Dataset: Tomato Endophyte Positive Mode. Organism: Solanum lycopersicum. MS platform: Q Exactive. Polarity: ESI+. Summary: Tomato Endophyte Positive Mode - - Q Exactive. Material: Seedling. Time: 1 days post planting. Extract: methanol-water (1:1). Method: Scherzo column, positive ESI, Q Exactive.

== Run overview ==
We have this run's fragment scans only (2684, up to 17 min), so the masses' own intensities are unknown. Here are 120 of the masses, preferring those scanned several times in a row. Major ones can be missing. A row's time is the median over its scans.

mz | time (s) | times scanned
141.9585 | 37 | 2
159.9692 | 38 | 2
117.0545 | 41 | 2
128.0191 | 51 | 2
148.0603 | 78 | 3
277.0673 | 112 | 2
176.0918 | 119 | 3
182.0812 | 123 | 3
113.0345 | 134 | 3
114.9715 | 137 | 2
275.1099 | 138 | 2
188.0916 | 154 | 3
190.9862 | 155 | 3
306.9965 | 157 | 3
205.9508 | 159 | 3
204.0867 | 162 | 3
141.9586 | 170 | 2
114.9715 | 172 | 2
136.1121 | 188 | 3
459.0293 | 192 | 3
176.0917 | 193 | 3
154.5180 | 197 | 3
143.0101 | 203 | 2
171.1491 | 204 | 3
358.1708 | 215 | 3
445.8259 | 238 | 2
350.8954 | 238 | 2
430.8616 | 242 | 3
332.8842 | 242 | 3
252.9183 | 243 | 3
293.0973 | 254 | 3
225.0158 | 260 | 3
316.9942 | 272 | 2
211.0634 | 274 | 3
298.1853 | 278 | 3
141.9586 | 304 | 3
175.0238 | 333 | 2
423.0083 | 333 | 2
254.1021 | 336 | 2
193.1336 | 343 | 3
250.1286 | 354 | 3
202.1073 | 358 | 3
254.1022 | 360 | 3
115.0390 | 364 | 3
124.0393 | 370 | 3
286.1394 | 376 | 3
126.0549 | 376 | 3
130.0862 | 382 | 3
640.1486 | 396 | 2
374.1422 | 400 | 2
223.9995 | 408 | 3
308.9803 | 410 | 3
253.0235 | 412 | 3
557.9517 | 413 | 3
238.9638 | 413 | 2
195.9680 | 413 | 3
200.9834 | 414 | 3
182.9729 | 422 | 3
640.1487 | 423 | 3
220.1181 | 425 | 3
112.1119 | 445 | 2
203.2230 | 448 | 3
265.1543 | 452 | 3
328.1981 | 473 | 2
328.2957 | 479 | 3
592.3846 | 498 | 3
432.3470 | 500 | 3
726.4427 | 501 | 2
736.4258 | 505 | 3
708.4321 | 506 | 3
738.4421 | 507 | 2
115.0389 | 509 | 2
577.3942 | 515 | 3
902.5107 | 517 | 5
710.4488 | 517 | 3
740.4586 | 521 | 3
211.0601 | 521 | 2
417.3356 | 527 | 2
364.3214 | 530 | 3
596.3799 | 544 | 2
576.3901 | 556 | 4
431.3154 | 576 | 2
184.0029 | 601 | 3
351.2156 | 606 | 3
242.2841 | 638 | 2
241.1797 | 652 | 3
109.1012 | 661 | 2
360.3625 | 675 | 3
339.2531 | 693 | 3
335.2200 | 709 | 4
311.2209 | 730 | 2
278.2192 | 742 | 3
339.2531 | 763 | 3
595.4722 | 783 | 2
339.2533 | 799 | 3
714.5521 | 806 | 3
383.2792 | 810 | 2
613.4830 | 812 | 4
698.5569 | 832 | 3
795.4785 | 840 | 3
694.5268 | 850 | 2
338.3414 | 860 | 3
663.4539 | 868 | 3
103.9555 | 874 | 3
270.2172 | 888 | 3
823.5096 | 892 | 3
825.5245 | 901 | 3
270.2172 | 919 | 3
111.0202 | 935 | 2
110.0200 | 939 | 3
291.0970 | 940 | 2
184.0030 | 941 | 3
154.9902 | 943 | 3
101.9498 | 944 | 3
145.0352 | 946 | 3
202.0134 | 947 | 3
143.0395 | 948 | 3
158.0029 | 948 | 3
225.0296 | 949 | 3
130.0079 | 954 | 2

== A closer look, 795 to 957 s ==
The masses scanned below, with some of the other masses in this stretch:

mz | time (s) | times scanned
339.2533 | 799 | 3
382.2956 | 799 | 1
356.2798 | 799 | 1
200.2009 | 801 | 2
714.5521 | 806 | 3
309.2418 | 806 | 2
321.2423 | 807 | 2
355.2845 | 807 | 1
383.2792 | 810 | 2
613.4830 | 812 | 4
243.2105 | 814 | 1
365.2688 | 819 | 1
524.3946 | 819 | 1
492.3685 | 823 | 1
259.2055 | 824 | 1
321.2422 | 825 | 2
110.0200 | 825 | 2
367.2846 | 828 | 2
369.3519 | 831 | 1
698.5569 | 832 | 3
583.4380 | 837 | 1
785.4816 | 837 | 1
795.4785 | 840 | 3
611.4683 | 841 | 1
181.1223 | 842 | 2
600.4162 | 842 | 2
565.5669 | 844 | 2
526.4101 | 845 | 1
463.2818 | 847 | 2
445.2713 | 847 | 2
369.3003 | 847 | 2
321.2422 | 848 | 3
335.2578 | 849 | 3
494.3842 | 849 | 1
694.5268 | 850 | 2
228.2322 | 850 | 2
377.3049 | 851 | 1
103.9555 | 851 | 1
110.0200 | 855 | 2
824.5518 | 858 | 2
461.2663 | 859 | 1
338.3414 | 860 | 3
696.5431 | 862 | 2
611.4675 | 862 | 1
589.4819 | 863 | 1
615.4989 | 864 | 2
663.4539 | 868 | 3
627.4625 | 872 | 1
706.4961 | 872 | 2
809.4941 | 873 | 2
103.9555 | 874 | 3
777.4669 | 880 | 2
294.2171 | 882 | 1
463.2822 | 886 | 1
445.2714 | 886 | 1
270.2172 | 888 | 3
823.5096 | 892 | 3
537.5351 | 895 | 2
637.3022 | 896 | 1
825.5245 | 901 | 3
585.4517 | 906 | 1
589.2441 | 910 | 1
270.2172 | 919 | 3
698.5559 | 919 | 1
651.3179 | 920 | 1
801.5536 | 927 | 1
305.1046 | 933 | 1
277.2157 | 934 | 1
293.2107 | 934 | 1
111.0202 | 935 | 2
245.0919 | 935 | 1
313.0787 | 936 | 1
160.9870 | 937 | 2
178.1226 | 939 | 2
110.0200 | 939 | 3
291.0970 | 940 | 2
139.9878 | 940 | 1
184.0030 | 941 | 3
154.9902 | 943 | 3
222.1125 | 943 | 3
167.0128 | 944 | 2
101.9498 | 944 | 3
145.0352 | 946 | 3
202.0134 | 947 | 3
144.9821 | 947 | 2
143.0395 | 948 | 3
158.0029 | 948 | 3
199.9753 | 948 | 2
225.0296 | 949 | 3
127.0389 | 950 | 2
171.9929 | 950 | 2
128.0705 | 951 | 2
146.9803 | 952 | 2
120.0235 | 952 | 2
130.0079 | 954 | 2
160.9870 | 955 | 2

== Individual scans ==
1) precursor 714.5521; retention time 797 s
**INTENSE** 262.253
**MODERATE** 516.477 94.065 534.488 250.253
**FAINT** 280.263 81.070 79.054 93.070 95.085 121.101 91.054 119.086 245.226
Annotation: Tentatively the lipid HexCer 34:2;O3 (C40H75NO9, [M+H]+).
Assigned peaks: 79.054 C6H7+; 81.070 C6H9+; 91.054 C7H7+; 93.070 C7H9+; 94.065 C6H8N+; 95.085 C7H11+; 119.086 C9H11+; 121.101 C9H13+; 245.226 C18H29+; 250.253 C17H32N+; 262.253 C18H32N+; 280.263 C18H34NO+; 516.477 C34H62NO2+; 534.488 C34H64NO3+

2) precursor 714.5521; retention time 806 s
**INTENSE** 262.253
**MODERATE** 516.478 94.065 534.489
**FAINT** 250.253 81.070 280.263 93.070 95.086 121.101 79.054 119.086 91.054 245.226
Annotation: Tentatively the lipid HexCer 34:2;O3 (C40H75NO9, [M+H]+).
Assigned peaks: 79.054 C6H7+; 81.070 C6H9+; 91.054 C7H7+; 93.070 C7H9+; 94.065 C6H8N+; 95.086 C7H11+; 119.086 C9H11+; 121.101 C9H13+; 245.226 C18H29+; 250.253 C17H32N+; 262.253 C18H32N+; 280.263 C18H34NO+; 516.478 C34H62NO2+; 534.489 C34H64NO3+

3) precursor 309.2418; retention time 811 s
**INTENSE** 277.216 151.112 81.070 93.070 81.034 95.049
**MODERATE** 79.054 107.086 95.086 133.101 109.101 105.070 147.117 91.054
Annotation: Likely the lipid FA 18:3;O methyl ester (C19H32O3, [M+H]+).
Assigned peaks: 79.054 C6H7+; 81.034 C5H5O+; 81.070 C6H9+; 91.054 C7H7+; 93.070 C7H9+; 95.049 C6H7O+; 95.086 C7H11+; 105.070 C8H9+; 107.086 C8H11+; 109.101 C8H13+; 133.101 C10H13+; 147.117 C11H15+; 151.112 C10H15O+; 277.216 C18H29O2+ loss of CH4O

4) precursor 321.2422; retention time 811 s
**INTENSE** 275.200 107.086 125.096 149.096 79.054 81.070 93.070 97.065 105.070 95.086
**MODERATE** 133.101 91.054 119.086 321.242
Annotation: Tentatively the lipid FA 18:4;O ethyl ester (C20H32O3, [M+H]+).
Assigned peaks: 79.054 C6H7+; 81.070 C6H9+; 91.054 C7H7+; 93.070 C7H9+; 95.086 C7H11+; 97.065 C6H9O+; 105.070 C8H9+; 107.086 C8H11+; 119.086 C9H11+; 125.096 C8H13O+; 133.101 C10H13+; 149.096 C10H13O+; 275.200 C18H27O2+ loss of C2H6O; 321.242 precursor

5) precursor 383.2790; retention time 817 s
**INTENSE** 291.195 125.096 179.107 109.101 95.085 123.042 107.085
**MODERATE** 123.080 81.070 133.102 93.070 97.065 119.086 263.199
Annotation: Likely formula C22H38O5 ([M+H]+, ion C22H39O5+).
Assigned peaks: 81.070 C6H9+; 93.070 C7H9+; 95.085 C7H11+; 97.065 C6H9O+; 107.085 C8H11+; 109.101 C8H13+; 119.086 C9H11+; 123.080 C8H11O+; 125.096 C8H13O+; 133.102 C10H13+; 179.107 C11H15O2+; 263.199 C17H27O2+

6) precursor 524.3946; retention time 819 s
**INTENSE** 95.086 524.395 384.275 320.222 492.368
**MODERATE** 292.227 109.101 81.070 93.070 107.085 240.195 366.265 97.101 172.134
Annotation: Composition C30H54NO6+; not identified further.
Assigned peaks: 81.070 C6H9+; 93.070 C7H9+; 95.086 C7H11+; 97.101 C7H13+; 107.085 C8H11+; 109.101 C8H13+; 172.134 C9H18NO2+; 292.227 C18H30NO2+; 320.222 C19H30NO3+; 366.265 C21H36NO4+; 384.275 C21H38NO5+; 492.368 C29H50NO5+ loss of CH4O; 524.395 precursor

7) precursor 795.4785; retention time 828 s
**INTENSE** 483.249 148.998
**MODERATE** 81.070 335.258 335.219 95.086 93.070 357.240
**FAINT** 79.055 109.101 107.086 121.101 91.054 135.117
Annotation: Small ions: 109.101 C8H13+, 107.086 C8H11+, 95.086 C7H11+, 93.070 C7H9+, 81.070 C6H9+, 79.055 C6H7+. Formula: undetermined. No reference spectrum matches.

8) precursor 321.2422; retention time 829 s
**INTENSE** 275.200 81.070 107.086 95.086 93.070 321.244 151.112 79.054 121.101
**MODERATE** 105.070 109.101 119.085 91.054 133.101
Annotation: Tentatively the lipid FA 18:4;O ethyl ester (C20H32O3, [M+H]+).
Assigned peaks: 79.054 C6H7+; 81.070 C6H9+; 91.054 C7H7+; 93.070 C7H9+; 95.086 C7H11+; 105.070 C8H9+; 107.086 C8H11+; 109.101 C8H13+; 119.085 C9H11+; 121.101 C9H13+; 133.101 C10H13+; 151.112 C10H15O+; 275.200 C18H27O2+ loss of C2H6O; 321.244 precursor

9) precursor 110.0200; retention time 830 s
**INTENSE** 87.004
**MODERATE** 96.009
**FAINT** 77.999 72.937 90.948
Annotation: Reads as inorganic or metal-containing ion.

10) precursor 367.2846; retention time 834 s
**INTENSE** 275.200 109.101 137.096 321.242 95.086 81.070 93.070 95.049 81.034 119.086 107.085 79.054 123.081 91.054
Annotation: Likely formula C22H38O4 ([M+H]+, ion C22H39O4+).
Assigned peaks: 79.054 C6H7+; 81.034 C5H5O+; 81.070 C6H9+; 91.054 C7H7+; 93.070 C7H9+; 95.049 C6H7O+; 95.086 C7H11+; 107.085 C8H11+; 109.101 C8H13+; 119.086 C9H11+; 123.081 C8H11O+; 137.096 C9H13O+; 321.242 C20H33O3+ loss of C2H6O

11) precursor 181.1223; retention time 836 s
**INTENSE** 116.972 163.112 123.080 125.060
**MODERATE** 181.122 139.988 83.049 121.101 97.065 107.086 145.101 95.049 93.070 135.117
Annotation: Likely formula C11H16O2 ([M+H]+, ion C11H17O2+).
Assigned peaks: 83.049 C5H7O+ loss of C6H10O; 93.070 C7H9+ loss of C4H8O2; 95.049 C6H7O+ loss of C5H10O; 97.065 C6H9O+ loss of C5H8O; 107.086 C8H11+ loss of C3H6O2; 121.101 C9H13+ loss of C2H4O2; 123.080 C8H11O+ loss of C3H6O; 125.060 C7H9O2+ loss of C4H8; 135.117 C10H15+ loss of CH2O2; 145.101 C11H13+ loss of 2 H2O; 163.112 C11H15O+ loss of H2O; 181.122 precursor

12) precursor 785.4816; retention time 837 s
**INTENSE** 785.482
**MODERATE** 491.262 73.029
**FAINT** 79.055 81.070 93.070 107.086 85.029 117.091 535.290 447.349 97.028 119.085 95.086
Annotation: Small ions: 119.085 C9H11+, 107.086 C8H11+, 97.028 C5H5O2+, 95.086 C7H11+, 93.070 C7H9+, 85.029 C4H5O2+, 81.070 C6H9+, 79.055 C6H7+, 73.029 C3H5O2+. Formula: undetermined. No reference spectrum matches.

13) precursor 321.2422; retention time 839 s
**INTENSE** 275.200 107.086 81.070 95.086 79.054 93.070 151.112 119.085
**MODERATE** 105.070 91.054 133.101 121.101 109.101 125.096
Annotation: Tentatively the lipid FA 18:4;O ethyl ester (C20H32O3, [M+H]+).
Assigned peaks: 79.054 C6H7+; 81.070 C6H9+; 91.054 C7H7+; 93.070 C7H9+; 95.086 C7H11+; 105.070 C8H9+; 107.086 C8H11+; 109.101 C8H13+; 119.085 C9H11+; 121.101 C9H13+; 125.096 C8H13O+; 133.101 C10H13+; 151.112 C10H15O+; 275.200 C18H27O2+ loss of C2H6O

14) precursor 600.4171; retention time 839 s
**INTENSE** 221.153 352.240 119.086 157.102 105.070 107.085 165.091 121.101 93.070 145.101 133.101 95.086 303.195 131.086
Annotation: Small ions: 157.102 C12H13+, 145.101 C11H13+, 133.101 C10H13+, 131.086 C10H11+, 121.101 C9H13+, 119.086 C9H11+, 107.085 C8H11+, 105.070 C8H9+, 95.086 C7H11+, 93.070 C7H9+. Ranked ion formulas (unconfirmed): C36H59NO4P+ 0.24. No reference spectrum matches.

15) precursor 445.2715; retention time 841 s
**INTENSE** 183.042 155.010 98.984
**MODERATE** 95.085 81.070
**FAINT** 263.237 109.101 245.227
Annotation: Ranked ion formulas (unconfirmed): C23H42O6P+ 0.59. If right, neutral C23H41O6P, [M+H]+. If C23H42O6P+: peaks explained: 263.237 C18H31O+, 183.042 C5H12O5P+, 155.010 C3H8O5P+, 109.101 C8H13+, 98.984 H4O4P+, 95.085 C7H11+, 81.070 C6H9+. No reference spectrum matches.

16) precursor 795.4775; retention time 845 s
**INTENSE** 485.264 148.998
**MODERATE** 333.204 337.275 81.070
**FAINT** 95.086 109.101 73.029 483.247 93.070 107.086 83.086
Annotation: Small ions: 95.086 C7H11+, 81.070 C6H9+. Formula: undetermined. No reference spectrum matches.

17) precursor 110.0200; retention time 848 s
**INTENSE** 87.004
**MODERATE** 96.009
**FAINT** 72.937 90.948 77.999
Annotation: Reads as inorganic or metal-containing ion.

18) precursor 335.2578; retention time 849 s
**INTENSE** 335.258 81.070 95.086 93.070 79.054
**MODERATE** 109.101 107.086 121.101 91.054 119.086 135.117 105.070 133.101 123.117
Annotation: Tentatively the lipid MG 18:3 (C21H36O4, [M+H-H2O]+).
Assigned peaks: 79.054 C6H7+; 81.070 C6H9+; 91.054 C7H7+; 93.070 C7H9+; 95.086 C7H11+; 105.070 C8H9+; 107.086 C8H11+; 109.101 C8H13+; 119.086 C9H11+; 121.101 C9H13+; 123.117 C9H15+; 133.101 C10H13+; 135.117 C10H15+; 335.258 precursor

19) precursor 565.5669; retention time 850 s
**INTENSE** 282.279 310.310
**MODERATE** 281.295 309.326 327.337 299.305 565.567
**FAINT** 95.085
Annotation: [M+H]+ of C36H72N2O2; probably N-[2-(hexadecanoylamino)ethyl]octadecanamide, CCCCCCCCCCCCCCCCCC(=O)NCCNC(=O)CCCCCCCCCCCCCCC or a near isomer.
Assigned peaks: 281.295 C18H37N2+; 282.279 C18H36NO+; 299.305 C18H39N2O+; 309.326 C20H41N2+; 310.310 C20H40NO+; 327.337 C20H43N2O+; 565.567 precursor

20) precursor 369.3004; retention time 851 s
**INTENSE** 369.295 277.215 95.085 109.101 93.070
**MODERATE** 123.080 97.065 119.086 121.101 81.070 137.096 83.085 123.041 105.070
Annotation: Ranked ion formulas (unconfirmed): C22H41O4+ 0.65. If right, neutral C22H40O4, [M+H]+. If C22H41O4+: fragments: 137.096 C9H13O+, 123.080 C8H11O+, 121.101 C9H13+, 119.086 C9H11+, 109.101 C8H13+, 105.070 C8H9+, 97.065 C6H9O+, 95.085 C7H11+, 93.070 C7H9+, 83.085 C6H11+, 81.070 C6H9+. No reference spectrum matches. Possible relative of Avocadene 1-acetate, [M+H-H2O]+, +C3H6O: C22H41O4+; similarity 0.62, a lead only.

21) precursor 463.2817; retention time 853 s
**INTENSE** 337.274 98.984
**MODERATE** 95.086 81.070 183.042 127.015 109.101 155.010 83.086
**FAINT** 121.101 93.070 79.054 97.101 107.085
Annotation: [M+H]+ of C23H43O7P; a weak lead is CCCCCC=CCC=CCCCCCCCC(=O)OCC(O)COP(=O)(O)OCC or something close to it.
Possible structures for C23H43O7P [M+H]+ (probability): CCCCCC=CCC=CCCCCCCCC(=O)OCC(O)COP(=O)(O)OCC, p=42%; CCCCCC=CCC=CCCCCCCCC(=O)OC(CO)COP(=O)(O)OCC (in silico), p=3%; other, p=55%
Assigned peaks: 79.054 C6H7+; 81.070 C6H9+; 83.086 C6H11+; 93.070 C7H9+; 95.086 C7H11+; 97.101 C7H13+; 98.984 H4O4P+; 107.085 C8H11+; 109.101 C8H13+; 121.101 C9H13+; 127.015 C2H8O4P+; 155.010 C3H8O5P+; 183.042 C5H12O5P+; 337.274 C21H37O3+

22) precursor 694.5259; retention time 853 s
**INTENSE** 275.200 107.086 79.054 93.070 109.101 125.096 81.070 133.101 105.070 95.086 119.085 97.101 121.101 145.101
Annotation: Ranked ion formulas (unconfirmed): C40H72NO8+ 0.82. If right, neutral C40H71NO8, [M+H]+. If C40H72NO8+: fragment formulas: 275.200 C18H27O2+, 145.101 C11H13+, 133.101 C10H13+, 125.096 C8H13O+, 121.101 C9H13+, 119.085 C9H11+, 109.101 C8H13+, 107.086 C8H11+, 105.070 C8H9+, 97.101 C7H13+, 95.086 C7H11+, 93.070 C7H9+, 81.070 C6H9+, 79.054 C6H7+. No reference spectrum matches.

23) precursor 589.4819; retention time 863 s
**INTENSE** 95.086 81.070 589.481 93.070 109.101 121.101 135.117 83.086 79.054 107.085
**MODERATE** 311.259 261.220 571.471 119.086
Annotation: Composition C37H65O5+; not identified further.
Assigned peaks: 79.054 C6H7+; 81.070 C6H9+; 83.086 C6H11+; 93.070 C7H9+; 95.086 C7H11+; 107.085 C8H11+; 109.101 C8H13+; 119.086 C9H11+; 121.101 C9H13+; 135.117 C10H15+; 261.220 C18H29O+; 311.259 C19H35O3+; 571.471 C37H63O4+ loss of H2O; 589.481 precursor

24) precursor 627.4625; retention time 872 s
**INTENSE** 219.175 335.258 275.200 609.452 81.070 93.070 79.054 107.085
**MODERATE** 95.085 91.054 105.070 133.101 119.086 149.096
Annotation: Tentative composition C39H63O6+.
Assigned peaks: 79.054 C6H7+; 81.070 C6H9+; 91.054 C7H7+; 93.070 C7H9+; 95.085 C7H11+; 105.070 C8H9+; 107.085 C8H11+; 119.086 C9H11+; 133.101 C10H13+; 149.096 C10H13O+; 219.175 C15H23O+; 275.200 C18H27O2+; 335.258 C21H35O3+; 609.452 C39H61O5+ loss of H2O

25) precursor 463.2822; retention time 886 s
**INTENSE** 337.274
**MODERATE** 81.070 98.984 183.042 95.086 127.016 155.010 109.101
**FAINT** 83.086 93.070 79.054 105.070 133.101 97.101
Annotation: [M+H]+ of C23H43O7P; a weak lead is CCCCCC=CCC=CCCCCCCCC(=O)OCC(O)COP(=O)(O)OCC or something close to it. Class: Glycerophospholipids.
Possible structures for C23H43O7P [M+H]+ (probability): CCCCCC=CCC=CCCCCCCCC(=O)OCC(O)COP(=O)(O)OCC, p=35%; CCCCCC=CCC=CCCCCCCCC(=O)OC(CO)COP(=O)(O)OCC (in silico), p=3%; other, p=62%
Assigned peaks: 79.054 C6H7+; 81.070 C6H9+; 83.086 C6H11+; 93.070 C7H9+; 95.086 C7H11+; 97.101 C7H13+; 98.984 H4O4P+; 105.070 C8H9+; 109.101 C8H13+; 127.016 C2H8O4P+; 133.101 C10H13+; 155.010 C3H8O5P+; 183.042 C5H12O5P+; 337.274 C21H37O3+

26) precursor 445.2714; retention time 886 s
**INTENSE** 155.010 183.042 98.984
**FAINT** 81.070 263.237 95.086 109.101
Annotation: Elutes with scan 25, and the two masses fit one molecule, C23H43O7P, as [M+H]+ there and [M+H-H2O]+ here. So this ion is probably C23H42O6P+.
Assigned peaks: 81.070 C6H9+; 95.086 C7H11+; 98.984 H4O4P+; 155.010 C3H8O5P+; 183.042 C5H12O5P+; 263.237 C18H31O+

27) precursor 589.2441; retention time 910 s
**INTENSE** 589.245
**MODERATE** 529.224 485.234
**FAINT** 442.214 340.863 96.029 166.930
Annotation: Tentative composition C35H33N4O5+.
Possible structures for C35H32N4O5 [M+H]+ (probability): C=CC1=C(C)c2cc3[nH]c(c(C=CC(=O)O)c3C)c3c4nc(cc5[nH]c(cc1n2)c(C)c5CC)C(C)=C4C(=O)C3C(=O)OC, p=26%; other, p=74%
Assigned peaks: 96.029 CH6NO4+; 529.224 C33H29N4O3+ loss of C2H4O2; 589.245 precursor

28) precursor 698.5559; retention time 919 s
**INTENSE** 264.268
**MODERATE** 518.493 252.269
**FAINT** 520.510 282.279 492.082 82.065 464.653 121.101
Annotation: [M+H]+ of HexCer 18:1;O2/16:1, C40H75NO8 (rule-based lipid annotation).
Assigned peaks: 252.269 C17H34N+; 264.268 C18H34N+; 518.493 C34H64NO2+; 520.510 C34H66NO2+

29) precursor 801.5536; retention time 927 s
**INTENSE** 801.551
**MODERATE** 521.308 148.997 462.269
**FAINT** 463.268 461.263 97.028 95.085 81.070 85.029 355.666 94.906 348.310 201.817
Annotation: Small ions: 97.028 C5H5O2+, 95.085 C7H11+, 85.029 C4H5O2+, 81.070 C6H9+. Formula: undetermined. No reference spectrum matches.

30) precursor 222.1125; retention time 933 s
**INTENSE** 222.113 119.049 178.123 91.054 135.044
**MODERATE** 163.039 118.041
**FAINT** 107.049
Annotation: Composition C12H16NO3+; not identified further.
Assigned peaks: 91.054 C7H7+; 107.049 C7H7O+; 118.041 C8H6O+•; 119.049 C8H7O+; 135.044 C8H7O2+ loss of C4H9NO; 163.039 C9H7O3+ loss of C3H9N; 178.123 C11H16NO+ loss of CO2; 222.113 precursor

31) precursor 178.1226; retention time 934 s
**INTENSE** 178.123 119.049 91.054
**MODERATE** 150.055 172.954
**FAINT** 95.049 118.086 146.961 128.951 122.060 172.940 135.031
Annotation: Composition C11H16NO+; not identified further.
Possible structures for C11H16NO [M]+ (probability): [(E)-2-(4-hydroxyphenyl)ethenyl]-trimethylazanium, C[N+](C)(C)C=Cc1ccc(O)cc1, p=12%; trimethyl(phenacyl)azanium, C[N+](C)(C)CC(=O)c1ccccc1, p=10%; trimethyl-(4-methylbenzoyl)azanium, Cc1ccc(C(=O)[N+](C)(C)C)cc1, p=6%; (2-formylphenyl)methyl-trimethylazanium, C[N+](C)(C)Cc1ccccc1C=O, p=5%; other, p=67%
Assigned peaks: 91.054 C7H7+ loss of C4H9NO; 119.049 C8H7O+ loss of C3H9N; 178.123 precursor

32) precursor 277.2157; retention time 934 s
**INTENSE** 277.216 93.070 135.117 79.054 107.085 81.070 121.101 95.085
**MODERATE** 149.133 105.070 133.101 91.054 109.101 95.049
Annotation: Composition C18H29O2+; not identified further.
Assigned peaks: 79.054 C6H7+; 81.070 C6H9+; 91.054 C7H7+; 93.070 C7H9+; 95.049 C6H7O+; 95.085 C7H11+; 105.070 C8H9+; 107.085 C8H11+; 109.101 C8H13+; 121.101 C9H13+; 133.101 C10H13+; 135.117 C10H15+; 149.133 C11H17+; 277.216 precursor

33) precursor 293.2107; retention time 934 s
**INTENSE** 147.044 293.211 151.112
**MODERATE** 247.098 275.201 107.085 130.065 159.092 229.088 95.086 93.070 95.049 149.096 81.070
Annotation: Composition C18H29O3+; not identified further.
Assigned peaks: 81.070 C6H9+; 93.070 C7H9+; 95.049 C6H7O+; 95.086 C7H11+; 107.085 C8H11+; 147.044 C9H7O2+; 149.096 C10H13O+; 151.112 C10H15O+; 275.201 C18H27O2+ loss of H2O; 293.211 precursor

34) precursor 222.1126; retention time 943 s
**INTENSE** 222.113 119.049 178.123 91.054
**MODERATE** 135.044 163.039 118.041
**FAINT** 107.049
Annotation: Composition C12H16NO3+; not identified further.
Assigned peaks: 91.054 C7H7+; 107.049 C7H7O+; 118.041 C8H6O+•; 119.049 C8H7O+; 135.044 C8H7O2+ loss of C4H9NO; 163.039 C9H7O3+ loss of C3H9N; 178.123 C11H16NO+ loss of CO2; 222.113 precursor

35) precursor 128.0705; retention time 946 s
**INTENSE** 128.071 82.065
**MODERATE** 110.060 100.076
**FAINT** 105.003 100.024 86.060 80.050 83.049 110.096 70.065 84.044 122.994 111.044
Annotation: Composition C6H10NO2+; not identified further.
Assigned peaks: 70.065 C4H8N+ loss of C2H2O2; 80.050 C5H6N+ loss of CH4O2; 82.065 C5H8N+ loss of CH2O2; 83.049 C5H7O+ loss of CH3NO; 84.044 C4H6NO+ loss of C2H4O; 86.060 C4H8NO+ loss of C2H2O; 100.076 C5H10NO+ loss of CO; 110.060 C6H8NO+ loss of H2O; 111.044 C6H7O2+ loss of NH3; 128.071 precursor

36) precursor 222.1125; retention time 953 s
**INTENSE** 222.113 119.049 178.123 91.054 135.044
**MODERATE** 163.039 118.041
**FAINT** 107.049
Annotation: Composition C12H16NO3+; not identified further.
Assigned peaks: 91.054 C7H7+; 107.049 C7H7O+; 118.041 C8H6O+•; 119.049 C8H7O+; 135.044 C8H7O2+ loss of C4H9NO; 163.039 C9H7O3+ loss of C3H9N; 178.123 C11H16NO+ loss of CO2; 222.113 precursor

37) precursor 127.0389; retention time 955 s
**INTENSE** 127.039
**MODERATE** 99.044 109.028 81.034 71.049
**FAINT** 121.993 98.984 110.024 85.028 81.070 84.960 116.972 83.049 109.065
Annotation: Composition C6H7O3+; not identified further.
Assigned peaks: 71.049 C4H7O+ loss of C2O2; 81.034 C5H5O+ loss of CH2O2; 83.049 C5H7O+ loss of CO2; 85.028 C4H5O2+ loss of C2H2O; 99.044 C5H7O2+ loss of CO; 109.028 C6H5O2+ loss of H2O; 127.039 precursor

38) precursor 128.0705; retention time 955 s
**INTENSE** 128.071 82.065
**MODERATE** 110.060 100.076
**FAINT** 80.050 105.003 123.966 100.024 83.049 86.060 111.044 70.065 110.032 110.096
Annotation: Composition C6H10NO2+; not identified further.
Assigned peaks: 70.065 C4H8N+ loss of C2H2O2; 80.050 C5H6N+ loss of CH4O2; 82.065 C5H8N+ loss of CH2O2; 83.049 C5H7O+ loss of CH3NO; 86.060 C4H8NO+ loss of C2H2O; 100.076 C5H10NO+ loss of CO; 110.060 C6H8NO+ loss of H2O; 111.044 C6H7O2+ loss of NH3; 128.071 precursor

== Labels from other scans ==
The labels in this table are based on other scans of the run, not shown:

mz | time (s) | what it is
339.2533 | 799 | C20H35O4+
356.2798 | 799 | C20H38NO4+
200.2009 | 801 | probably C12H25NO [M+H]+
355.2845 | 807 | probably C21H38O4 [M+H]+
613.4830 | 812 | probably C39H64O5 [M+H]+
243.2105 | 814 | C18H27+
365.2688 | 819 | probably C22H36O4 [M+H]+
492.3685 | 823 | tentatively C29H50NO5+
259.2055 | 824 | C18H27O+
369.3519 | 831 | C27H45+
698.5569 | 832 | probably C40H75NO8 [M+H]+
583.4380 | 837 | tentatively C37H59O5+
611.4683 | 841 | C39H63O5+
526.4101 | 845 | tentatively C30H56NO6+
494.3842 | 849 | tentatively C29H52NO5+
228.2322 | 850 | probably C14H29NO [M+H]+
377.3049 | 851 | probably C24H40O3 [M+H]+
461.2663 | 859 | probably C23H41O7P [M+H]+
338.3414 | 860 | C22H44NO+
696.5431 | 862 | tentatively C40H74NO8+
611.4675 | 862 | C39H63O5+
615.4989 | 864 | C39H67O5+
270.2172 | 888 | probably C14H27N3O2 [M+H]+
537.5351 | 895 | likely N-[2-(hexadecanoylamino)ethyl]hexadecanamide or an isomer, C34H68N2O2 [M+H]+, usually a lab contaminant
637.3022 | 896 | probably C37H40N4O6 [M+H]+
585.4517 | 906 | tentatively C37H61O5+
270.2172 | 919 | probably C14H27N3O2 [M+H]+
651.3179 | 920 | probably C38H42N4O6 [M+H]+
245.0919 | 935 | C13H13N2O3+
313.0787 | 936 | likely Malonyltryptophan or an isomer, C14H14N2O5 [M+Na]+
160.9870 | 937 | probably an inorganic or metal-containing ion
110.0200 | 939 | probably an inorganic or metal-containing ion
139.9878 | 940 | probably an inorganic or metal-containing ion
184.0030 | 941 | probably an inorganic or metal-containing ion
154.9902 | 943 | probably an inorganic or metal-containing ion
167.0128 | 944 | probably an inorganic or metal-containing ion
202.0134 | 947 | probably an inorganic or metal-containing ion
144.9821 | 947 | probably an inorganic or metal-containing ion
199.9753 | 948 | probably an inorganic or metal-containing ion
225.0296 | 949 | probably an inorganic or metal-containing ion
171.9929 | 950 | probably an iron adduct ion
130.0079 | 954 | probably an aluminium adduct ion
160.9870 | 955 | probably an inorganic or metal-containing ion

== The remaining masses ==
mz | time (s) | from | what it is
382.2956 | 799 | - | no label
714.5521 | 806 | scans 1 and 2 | tentatively HexCer 34:2;O3, C40H75NO9 [M+H]+
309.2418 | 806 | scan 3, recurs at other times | likely FA 18:3;O methyl ester, C19H32O3 [M+H]+ (perhaps background, or a peak's tail)
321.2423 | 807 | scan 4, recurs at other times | tentatively FA 18:4;O ethyl ester, C20H32O3 [M+H]+ (perhaps background, or a peak's tail)
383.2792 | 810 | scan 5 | probably C22H38O5 [M+H]+
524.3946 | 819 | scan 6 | C30H54NO6+
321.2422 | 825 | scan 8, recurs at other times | tentatively FA 18:4;O ethyl ester, C20H32O3 [M+H]+ (perhaps background, or a peak's tail)
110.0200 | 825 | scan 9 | probably an inorganic or metal-containing ion
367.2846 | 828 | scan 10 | probably C22H38O4 [M+H]+
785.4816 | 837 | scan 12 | no label
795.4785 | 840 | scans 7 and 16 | no label
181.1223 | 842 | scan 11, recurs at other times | probably C11H16O2 [M+H]+ (perhaps background, or a peak's tail)
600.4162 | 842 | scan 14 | no label
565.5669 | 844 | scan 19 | likely N-[2-(hexadecanoylamino)ethyl]octadecanamide or an isomer, C36H72N2O2 [M+H]+, usually a lab contaminant
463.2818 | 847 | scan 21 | tentatively CCCCCC=CCC=CCCCCCCCC(=O)OCC(O)COP(=O)(O)OCC or an isomer, C23H43O7P [M+H]+
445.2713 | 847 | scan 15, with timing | probably [M+H-H2O]+ of the molecule that gives 463.2818 (tentatively CCCCCC=CCC=CCCCCCCCC(=O)OCC(O)COP(=O)(O)OCC or an isomer)
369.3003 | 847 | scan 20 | no label
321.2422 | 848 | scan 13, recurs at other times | tentatively FA 18:4;O ethyl ester, C20H32O3 [M+H]+ (perhaps background, or a peak's tail)
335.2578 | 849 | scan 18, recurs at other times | tentatively MG 18:3, C21H36O4 [M+H-H2O]+ (perhaps background, or a peak's tail)
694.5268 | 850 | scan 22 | no label
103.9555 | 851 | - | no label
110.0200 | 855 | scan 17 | probably an inorganic or metal-containing ion
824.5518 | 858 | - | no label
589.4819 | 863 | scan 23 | C37H65O5+
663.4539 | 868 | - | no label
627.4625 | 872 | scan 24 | tentatively C39H63O6+
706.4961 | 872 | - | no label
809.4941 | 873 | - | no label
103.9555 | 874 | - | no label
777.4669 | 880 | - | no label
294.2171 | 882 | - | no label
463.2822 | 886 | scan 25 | tentatively CCCCCC=CCC=CCCCCCCCC(=O)OCC(O)COP(=O)(O)OCC or an isomer, C23H43O7P [M+H]+
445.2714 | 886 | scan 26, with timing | probably [M+H-H2O]+ of the molecule that gives 463.2822 (tentatively CCCCCC=CCC=CCCCCCCCC(=O)OCC(O)COP(=O)(O)OCC or an isomer)
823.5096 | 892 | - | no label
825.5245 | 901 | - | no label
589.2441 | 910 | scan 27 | tentatively C35H33N4O5+
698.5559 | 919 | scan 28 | HexCer 18:1;O2/16:1, C40H75NO8 [M+H]+
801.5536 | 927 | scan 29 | no label
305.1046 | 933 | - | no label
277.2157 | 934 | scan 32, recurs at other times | C18H29O2+ (perhaps background, or a peak's tail)
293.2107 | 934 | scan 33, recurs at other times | C18H29O3+ (perhaps background, or a peak's tail)
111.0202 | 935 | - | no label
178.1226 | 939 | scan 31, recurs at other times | C11H16NO+ (perhaps background, or a peak's tail)
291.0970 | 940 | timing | probably [M+H]+ of the molecule that gives 313.0787 (likely Malonyltryptophan or an isomer)
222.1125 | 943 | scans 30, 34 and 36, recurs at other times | C12H16NO3+ (perhaps background, or a peak's tail)
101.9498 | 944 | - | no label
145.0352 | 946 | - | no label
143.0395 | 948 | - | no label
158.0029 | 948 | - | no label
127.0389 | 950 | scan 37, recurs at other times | C6H7O3+ (perhaps background, or a peak's tail)
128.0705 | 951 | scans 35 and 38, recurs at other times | C6H10NO2+ (perhaps background, or a peak's tail)
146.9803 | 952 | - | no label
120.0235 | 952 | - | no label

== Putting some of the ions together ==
- At 847 s, 2 masses probably come from one molecule, tentatively CCCCCC=CCC=CCCCCCCCC(=O)OCC(O)COP(=O)(O)OCC or an isomer (C23H43O7P): 463.2818 [M+H]+ and 445.2713 [M+H-H2O]+.
- At 886 s, 2 masses probably come from one molecule, tentatively CCCCCC=CCC=CCCCCCCCC(=O)OCC(O)COP(=O)(O)OCC or an isomer (C23H43O7P): 463.2822 [M+H]+ and 445.2714 [M+H-H2O]+.
- At 936 s, 2 masses probably come from one molecule, likely Malonyltryptophan or an isomer (C14H14N2O5): 313.0787 [M+Na]+ and 291.0970 [M+H]+.